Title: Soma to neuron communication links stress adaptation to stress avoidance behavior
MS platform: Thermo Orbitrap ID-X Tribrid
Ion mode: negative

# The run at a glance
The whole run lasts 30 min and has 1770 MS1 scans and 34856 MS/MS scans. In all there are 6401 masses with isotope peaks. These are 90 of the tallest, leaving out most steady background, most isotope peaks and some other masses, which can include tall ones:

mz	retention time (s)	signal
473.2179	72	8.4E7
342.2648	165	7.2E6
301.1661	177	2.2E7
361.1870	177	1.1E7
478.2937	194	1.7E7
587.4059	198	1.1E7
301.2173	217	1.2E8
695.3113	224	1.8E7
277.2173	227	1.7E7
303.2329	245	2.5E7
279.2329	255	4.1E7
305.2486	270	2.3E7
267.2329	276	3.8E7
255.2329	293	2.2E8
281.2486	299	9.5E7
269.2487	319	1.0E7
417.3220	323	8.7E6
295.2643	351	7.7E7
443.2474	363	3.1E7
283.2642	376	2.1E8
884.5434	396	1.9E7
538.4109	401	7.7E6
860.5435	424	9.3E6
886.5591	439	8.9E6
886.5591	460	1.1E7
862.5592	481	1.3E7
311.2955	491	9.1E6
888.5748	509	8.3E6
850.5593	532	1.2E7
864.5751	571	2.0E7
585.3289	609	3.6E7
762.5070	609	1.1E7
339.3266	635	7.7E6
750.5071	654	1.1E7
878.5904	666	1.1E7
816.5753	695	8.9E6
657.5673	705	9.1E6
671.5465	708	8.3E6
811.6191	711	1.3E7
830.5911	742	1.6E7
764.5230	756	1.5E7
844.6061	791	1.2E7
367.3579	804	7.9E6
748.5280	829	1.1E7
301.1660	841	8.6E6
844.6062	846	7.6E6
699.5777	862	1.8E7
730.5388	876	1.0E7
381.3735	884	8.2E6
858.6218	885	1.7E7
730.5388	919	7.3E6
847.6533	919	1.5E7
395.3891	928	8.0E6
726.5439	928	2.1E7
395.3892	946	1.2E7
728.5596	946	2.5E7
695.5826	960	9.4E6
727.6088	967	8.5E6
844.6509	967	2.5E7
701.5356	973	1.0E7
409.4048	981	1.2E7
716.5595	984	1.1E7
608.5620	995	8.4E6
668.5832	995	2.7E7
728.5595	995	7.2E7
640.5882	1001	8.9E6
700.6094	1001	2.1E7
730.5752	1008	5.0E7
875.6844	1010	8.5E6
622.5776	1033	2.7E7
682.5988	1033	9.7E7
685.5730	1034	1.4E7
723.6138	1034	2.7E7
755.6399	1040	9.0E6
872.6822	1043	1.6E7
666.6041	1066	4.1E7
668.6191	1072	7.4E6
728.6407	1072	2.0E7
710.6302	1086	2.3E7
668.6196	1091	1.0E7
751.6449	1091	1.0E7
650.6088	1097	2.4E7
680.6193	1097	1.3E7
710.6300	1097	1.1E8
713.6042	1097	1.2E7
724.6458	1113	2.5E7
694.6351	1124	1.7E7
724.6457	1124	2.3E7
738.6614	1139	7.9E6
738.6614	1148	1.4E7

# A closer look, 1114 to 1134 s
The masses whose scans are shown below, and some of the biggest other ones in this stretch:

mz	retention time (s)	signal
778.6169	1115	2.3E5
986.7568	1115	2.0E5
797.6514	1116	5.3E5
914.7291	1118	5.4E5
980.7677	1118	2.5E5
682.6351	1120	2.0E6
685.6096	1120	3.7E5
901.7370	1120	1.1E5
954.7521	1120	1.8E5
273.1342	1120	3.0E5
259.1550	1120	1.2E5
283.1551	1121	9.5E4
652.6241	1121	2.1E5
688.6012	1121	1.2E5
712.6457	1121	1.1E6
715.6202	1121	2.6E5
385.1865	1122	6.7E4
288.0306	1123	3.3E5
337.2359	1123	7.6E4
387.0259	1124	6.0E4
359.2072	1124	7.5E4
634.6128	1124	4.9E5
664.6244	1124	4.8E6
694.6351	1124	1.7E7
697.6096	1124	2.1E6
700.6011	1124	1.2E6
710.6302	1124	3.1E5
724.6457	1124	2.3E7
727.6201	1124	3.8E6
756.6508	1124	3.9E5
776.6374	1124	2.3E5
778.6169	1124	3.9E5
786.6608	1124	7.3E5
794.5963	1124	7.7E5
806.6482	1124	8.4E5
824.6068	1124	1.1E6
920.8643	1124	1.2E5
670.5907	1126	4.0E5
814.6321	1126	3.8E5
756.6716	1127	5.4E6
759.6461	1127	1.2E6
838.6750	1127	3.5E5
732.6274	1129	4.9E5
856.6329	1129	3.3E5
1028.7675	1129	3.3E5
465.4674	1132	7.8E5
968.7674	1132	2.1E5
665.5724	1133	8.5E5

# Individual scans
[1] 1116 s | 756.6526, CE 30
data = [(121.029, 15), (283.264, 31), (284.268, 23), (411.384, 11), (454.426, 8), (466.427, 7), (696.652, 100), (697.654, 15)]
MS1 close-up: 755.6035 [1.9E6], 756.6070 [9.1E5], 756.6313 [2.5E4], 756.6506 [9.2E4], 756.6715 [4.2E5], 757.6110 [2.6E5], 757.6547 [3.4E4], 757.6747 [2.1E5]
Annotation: Candidate ion formulas, none certain: C48H86NO5- 0.21. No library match. The spectrum may be mixed.

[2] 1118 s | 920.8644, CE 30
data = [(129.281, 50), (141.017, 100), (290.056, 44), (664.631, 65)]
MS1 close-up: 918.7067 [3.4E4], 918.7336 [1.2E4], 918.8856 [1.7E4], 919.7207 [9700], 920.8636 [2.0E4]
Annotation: Tentative composition C58H114NO6-. A better scan would help confirm this. Much of the strong signal is not assigned to this ion.

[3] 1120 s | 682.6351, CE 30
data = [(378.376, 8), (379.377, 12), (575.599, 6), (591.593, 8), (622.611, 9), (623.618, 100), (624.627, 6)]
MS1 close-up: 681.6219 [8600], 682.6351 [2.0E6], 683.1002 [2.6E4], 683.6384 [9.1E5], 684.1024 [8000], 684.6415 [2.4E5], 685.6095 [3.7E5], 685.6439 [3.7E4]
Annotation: Tentative composition C42H84NO5-.

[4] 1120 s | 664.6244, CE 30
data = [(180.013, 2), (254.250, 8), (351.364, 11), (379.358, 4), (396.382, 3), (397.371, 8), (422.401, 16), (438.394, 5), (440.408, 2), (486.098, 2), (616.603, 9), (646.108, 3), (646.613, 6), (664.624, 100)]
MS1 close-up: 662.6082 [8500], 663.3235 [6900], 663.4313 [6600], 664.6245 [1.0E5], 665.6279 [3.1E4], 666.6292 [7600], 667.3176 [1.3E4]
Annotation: Composition C42H82NO4-; not identified further.
Peak formulas, by exact mass: m/z 254.250 C16H32NO- | m/z 351.364 C24H47O- | m/z 379.358 C25H47O2- | m/z 422.401 C27H52NO2- | m/z 438.394 C27H52NO3- | m/z 616.603 C41H78NO2- (CH4O2 lost) | m/z 646.613 C42H80NO3- (H2O lost) | m/z 664.624 C42H82NO4- precursor

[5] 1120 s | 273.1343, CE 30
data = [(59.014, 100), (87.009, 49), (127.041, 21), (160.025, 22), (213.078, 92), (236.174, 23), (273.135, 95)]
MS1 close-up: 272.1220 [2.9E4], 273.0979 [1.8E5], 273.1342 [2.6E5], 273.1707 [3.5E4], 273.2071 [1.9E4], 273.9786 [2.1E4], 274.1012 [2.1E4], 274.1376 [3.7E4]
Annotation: Composition C13H21O6-; not identified further.
Peak formulas, by exact mass: m/z 59.014 C2H3O2- | m/z 87.009 C3H3O3- | m/z 127.041 C6H7O3- | m/z 213.078 C10H13O5- (C3H8O lost) | m/z 273.135 C13H21O6- precursor

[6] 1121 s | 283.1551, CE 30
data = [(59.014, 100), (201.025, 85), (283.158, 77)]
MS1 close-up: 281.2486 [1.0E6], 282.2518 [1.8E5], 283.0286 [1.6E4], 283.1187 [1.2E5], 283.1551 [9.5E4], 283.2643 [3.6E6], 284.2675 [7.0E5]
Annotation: Composition C15H23O5-; not identified further. This ion alone may not settle the call.
Peak formulas, by exact mass: m/z 59.014 C2H3O2- | m/z 283.158 C15H23O5- precursor

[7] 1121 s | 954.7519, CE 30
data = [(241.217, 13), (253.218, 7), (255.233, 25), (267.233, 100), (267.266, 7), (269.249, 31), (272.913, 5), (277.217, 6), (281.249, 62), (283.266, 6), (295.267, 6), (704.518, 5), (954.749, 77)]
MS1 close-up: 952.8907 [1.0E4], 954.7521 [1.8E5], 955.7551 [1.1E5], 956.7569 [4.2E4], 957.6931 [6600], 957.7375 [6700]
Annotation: Tentative composition C55H105NO9P-.
Structure candidates for C55H106NO9P [M-H]-, most likely first: CCCCCCCCC=CCCCCCCCC(=O)NCCOP(=O)(O)OCC(COC(=O)CCCCCCCCCCCCCCCC)OC(=O)CCCCCCCCCCCCCC (0.16) | CCCCCCCC=CCCCCCCCC(=O)OC(COC(=O)CCCCCCCCCCCCCCCC)COP(=O)(O)OCCNC(=O)CCCCCCCCCCCCCCC (in silico) (0.11) | not listed (0.73)
Peak formulas, by exact mass: m/z 241.217 C15H29O2- | m/z 253.218 C16H29O2- | m/z 255.233 C16H31O2- | m/z 267.233 C17H31O2- | m/z 269.249 C17H33O2- | m/z 277.217 C18H29O2- | m/z 281.249 C18H33O2- | m/z 954.749 C55H105NO9P- precursor

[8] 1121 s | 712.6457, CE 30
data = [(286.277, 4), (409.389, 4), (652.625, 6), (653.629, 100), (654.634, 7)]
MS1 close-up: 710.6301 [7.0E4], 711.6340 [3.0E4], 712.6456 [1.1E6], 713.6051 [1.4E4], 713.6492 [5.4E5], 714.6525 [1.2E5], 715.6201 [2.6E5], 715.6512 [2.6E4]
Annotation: Composition C43H86NO6-; not identified further. A better scan would help confirm this.

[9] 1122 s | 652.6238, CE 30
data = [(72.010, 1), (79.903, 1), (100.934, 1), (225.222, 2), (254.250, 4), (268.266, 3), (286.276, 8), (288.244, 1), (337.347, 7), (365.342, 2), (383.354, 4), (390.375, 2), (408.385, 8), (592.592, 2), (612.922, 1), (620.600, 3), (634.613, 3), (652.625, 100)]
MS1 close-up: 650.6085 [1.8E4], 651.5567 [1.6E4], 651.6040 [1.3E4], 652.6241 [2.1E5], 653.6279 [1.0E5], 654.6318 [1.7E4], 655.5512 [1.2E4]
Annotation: Appears at about the same time as scan 8, and together they fit one molecule, C41H83NO4, as [M+CH3COO]- there and [M-H]- here. So this ion is probably C41H82NO4-.
Peak formulas, by exact mass: m/z 72.010 C2H2NO2- | m/z 225.222 C15H29O- | m/z 254.250 C16H32NO- | m/z 286.276 C17H36NO2- | m/z 337.347 C23H45O- | m/z 365.342 C24H45O2- | m/z 408.385 C26H50NO2- | m/z 620.600 C40H78NO3- (CH4O lost) | m/z 634.613 C41H80NO3- (H2O lost) | m/z 652.625 C41H82NO4- precursor

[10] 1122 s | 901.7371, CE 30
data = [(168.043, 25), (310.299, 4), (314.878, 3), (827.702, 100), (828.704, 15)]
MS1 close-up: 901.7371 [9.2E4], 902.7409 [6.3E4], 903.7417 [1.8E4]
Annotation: [M+CH3COO]- of SM 44:1;O2, C49H99N2O6P.
Peak formulas, by exact mass: m/z 168.043 C4H11NO4P- | m/z 827.702 C48H96N2O6P- (C3H6O2 lost)

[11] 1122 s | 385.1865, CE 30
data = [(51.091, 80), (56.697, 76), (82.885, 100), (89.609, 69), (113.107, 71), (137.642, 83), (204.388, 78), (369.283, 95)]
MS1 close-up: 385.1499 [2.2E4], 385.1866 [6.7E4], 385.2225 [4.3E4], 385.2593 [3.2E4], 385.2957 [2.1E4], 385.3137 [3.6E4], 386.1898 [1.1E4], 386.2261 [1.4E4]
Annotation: Tentative composition C19H29O8-. A better scan would help confirm this. Much of the strong signal is not assigned to this ion. The spectrum may be mixed.

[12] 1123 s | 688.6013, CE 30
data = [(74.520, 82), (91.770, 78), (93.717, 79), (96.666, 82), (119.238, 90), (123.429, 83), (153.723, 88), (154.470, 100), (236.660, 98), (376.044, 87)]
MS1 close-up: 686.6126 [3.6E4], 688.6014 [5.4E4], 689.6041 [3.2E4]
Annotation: Comes out with scan 9, and the two masses fit one molecule, C41H83NO4, as [M-H]- there and [M+Cl]- here. That would make the ion C41H83ClNO4-.

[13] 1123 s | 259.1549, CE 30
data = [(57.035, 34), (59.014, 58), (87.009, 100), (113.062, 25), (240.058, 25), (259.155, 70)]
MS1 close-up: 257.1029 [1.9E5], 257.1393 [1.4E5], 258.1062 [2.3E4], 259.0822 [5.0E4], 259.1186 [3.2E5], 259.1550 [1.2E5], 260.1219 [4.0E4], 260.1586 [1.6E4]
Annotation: Composition C13H23O5-; not identified further.
Peak formulas, by exact mass: m/z 57.035 C3H5O- | m/z 59.014 C2H3O2- | m/z 87.009 C3H3O3- | m/z 113.062 C6H9O2- | m/z 259.155 C13H23O5- precursor

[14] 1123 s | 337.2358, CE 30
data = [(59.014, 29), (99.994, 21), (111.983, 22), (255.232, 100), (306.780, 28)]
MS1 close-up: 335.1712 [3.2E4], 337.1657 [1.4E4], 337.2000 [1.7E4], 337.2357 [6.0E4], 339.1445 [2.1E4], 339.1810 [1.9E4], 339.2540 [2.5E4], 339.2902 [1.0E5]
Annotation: Tentative composition C18H34NaO4-. This ion alone may not settle the call.
Peak formulas, by exact mass: m/z 59.014 C2H3O2- | m/z 255.232 C16H31O2- (C2H3NaO2 lost)

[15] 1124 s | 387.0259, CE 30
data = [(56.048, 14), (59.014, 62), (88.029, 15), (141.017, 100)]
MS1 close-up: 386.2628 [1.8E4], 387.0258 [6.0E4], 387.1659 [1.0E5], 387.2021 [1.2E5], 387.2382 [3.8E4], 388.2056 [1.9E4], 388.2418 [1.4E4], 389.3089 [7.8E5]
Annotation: Probably not a sample metabolite as such: salt cluster ion, C10H15O10Na4-. A better scan would help confirm this. The spectrum may be mixed.

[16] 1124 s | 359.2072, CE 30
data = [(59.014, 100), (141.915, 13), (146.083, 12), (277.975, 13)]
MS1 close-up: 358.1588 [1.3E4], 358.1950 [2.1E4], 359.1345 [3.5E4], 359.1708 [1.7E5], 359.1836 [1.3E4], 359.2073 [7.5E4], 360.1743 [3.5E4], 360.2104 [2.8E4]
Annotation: Tentative composition C18H31O7-. The spectrum may be mixed.
Peak formulas, by exact mass: m/z 59.014 C2H3O2-

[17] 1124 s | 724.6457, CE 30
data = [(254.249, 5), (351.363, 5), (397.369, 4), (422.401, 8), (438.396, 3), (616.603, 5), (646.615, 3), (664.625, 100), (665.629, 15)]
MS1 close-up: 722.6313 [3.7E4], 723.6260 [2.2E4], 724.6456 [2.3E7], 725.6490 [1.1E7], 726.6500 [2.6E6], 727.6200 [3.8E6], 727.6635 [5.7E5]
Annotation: Composition C44H86NO6-; not identified further.
Peak formulas, by exact mass: m/z 254.249 C16H32NO- | m/z 351.363 C24H47O- | m/z 422.401 C27H52NO2- | m/z 616.603 C41H78NO2- | m/z 664.625 C42H82NO4- (C2H4O2 lost)

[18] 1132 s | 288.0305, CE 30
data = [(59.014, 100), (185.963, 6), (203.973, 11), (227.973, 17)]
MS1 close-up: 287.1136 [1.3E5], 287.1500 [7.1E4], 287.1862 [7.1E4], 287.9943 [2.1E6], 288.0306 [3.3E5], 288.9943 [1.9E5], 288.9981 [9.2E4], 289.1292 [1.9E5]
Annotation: Candidate ion formulas, none certain: C7H15NO7PS- 0.10. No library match. The spectrum may be mixed.

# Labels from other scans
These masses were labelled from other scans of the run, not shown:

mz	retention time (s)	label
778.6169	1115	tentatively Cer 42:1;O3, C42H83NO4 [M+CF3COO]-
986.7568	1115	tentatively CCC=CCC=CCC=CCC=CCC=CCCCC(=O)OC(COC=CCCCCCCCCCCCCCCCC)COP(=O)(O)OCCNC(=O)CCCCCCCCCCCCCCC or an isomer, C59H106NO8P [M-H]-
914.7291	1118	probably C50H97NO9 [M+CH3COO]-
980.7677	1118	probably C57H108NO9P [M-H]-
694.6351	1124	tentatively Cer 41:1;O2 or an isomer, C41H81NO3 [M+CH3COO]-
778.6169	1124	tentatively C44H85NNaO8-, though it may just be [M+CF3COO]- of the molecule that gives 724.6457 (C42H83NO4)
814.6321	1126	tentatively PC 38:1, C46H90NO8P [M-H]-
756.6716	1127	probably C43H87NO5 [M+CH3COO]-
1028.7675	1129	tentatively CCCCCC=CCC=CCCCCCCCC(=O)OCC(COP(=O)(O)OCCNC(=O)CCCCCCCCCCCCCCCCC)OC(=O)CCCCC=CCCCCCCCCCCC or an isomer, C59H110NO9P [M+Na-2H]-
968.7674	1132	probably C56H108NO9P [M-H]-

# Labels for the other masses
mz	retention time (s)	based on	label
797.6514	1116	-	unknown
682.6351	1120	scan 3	tentatively C42H84NO5-
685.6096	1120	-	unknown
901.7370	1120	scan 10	SM 44:1;O2, C49H99N2O6P [M+CH3COO]-
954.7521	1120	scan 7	tentatively C55H105NO9P-
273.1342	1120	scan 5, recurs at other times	C13H21O6- (perhaps background, or a peak's tail)
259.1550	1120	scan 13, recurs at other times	C13H23O5- (perhaps background, or a peak's tail)
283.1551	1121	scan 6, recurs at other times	probably C15H23O5- (perhaps background, or a peak's tail)
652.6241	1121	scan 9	probably C41H83NO4 [M-H]-
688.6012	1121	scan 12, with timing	probably [M+Cl]- of the molecule that gives 652.6241 (C41H83NO4)
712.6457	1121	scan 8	probably C43H86NO6-
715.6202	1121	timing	probably [M+NO3]- of the molecule that gives 652.6241 (C41H83NO4)
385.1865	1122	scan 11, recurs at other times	tentatively C19H29O8- (the spectrum may be mixed) (perhaps background, or a peak's tail)
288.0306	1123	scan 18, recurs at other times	unknown (perhaps background, or a peak's tail)
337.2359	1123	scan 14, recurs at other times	tentatively C18H34NaO4- (perhaps background, or a peak's tail)
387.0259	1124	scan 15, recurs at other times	probably a salt cluster ion (perhaps background, or a peak's tail)
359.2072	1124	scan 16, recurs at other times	tentatively C18H31O7- (the spectrum may be mixed) (perhaps background, or a peak's tail)
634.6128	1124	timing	probably [M-H]- of the molecule that gives 694.6351 (tentatively Cer 41:1;O2 or an isomer)
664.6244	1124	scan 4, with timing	probably [M-H]- of the molecule that gives 724.6457 (C42H83NO4)
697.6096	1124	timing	probably [M+NO3]- of the molecule that gives 694.6351 (tentatively Cer 41:1;O2 or an isomer)
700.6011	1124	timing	probably [M+Cl]- of the molecule that gives 724.6457 (C42H83NO4)
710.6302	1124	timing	probably [M+HCOO]- of the molecule that gives 724.6457 (C42H83NO4)
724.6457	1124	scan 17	C44H86NO6-, which with 664.6244, 710.6302, 700.6011 and 727.6201 fits [M+CH3COO]- of C42H83NO4
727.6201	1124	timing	probably [M+NO3]- of the molecule that gives 724.6457 (C42H83NO4)
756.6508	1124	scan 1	unknown
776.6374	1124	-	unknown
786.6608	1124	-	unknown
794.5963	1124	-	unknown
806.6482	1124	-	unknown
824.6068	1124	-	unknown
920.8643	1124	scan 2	tentatively C58H114NO6- (the spectrum may be mixed)
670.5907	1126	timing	probably [M+Cl]- of the molecule that gives 694.6351 (tentatively Cer 41:1;O2 or an isomer)
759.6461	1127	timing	probably [M+NO3]- of the molecule that gives 756.6716 (C43H87NO5)
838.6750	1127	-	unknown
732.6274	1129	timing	probably [M+Cl]- of the molecule that gives 756.6716 (C43H87NO5)
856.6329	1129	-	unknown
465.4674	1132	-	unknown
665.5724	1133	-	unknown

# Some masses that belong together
- At 1121 s, 3 masses probably come from one molecule, C41H83NO4: 652.6241 [M-H]-, 688.6012 [M+Cl]- and 715.6202 [M+NO3]-.
- At 1124 s, 4 masses probably come from one molecule, tentatively Cer 41:1;O2 or an isomer (C41H81NO3): 694.6351 [M+CH3COO]-, 634.6128 [M-H]-, 670.5907 [M+Cl]- and 697.6096 [M+NO3]-.
- At 1124 s, 5 masses probably come from one molecule, C42H83NO4: 724.6457 [M+CH3COO]-, 664.6244 [M-H]-, 710.6302 [M+HCOO]-, 700.6011 [M+Cl]- and 727.6201 [M+NO3]-.
- At 1127 s, 3 masses probably come from one molecule, C43H87NO5: 756.6716 [M+CH3COO]-, 732.6274 [M+Cl]- and 759.6461 [M+NO3]-.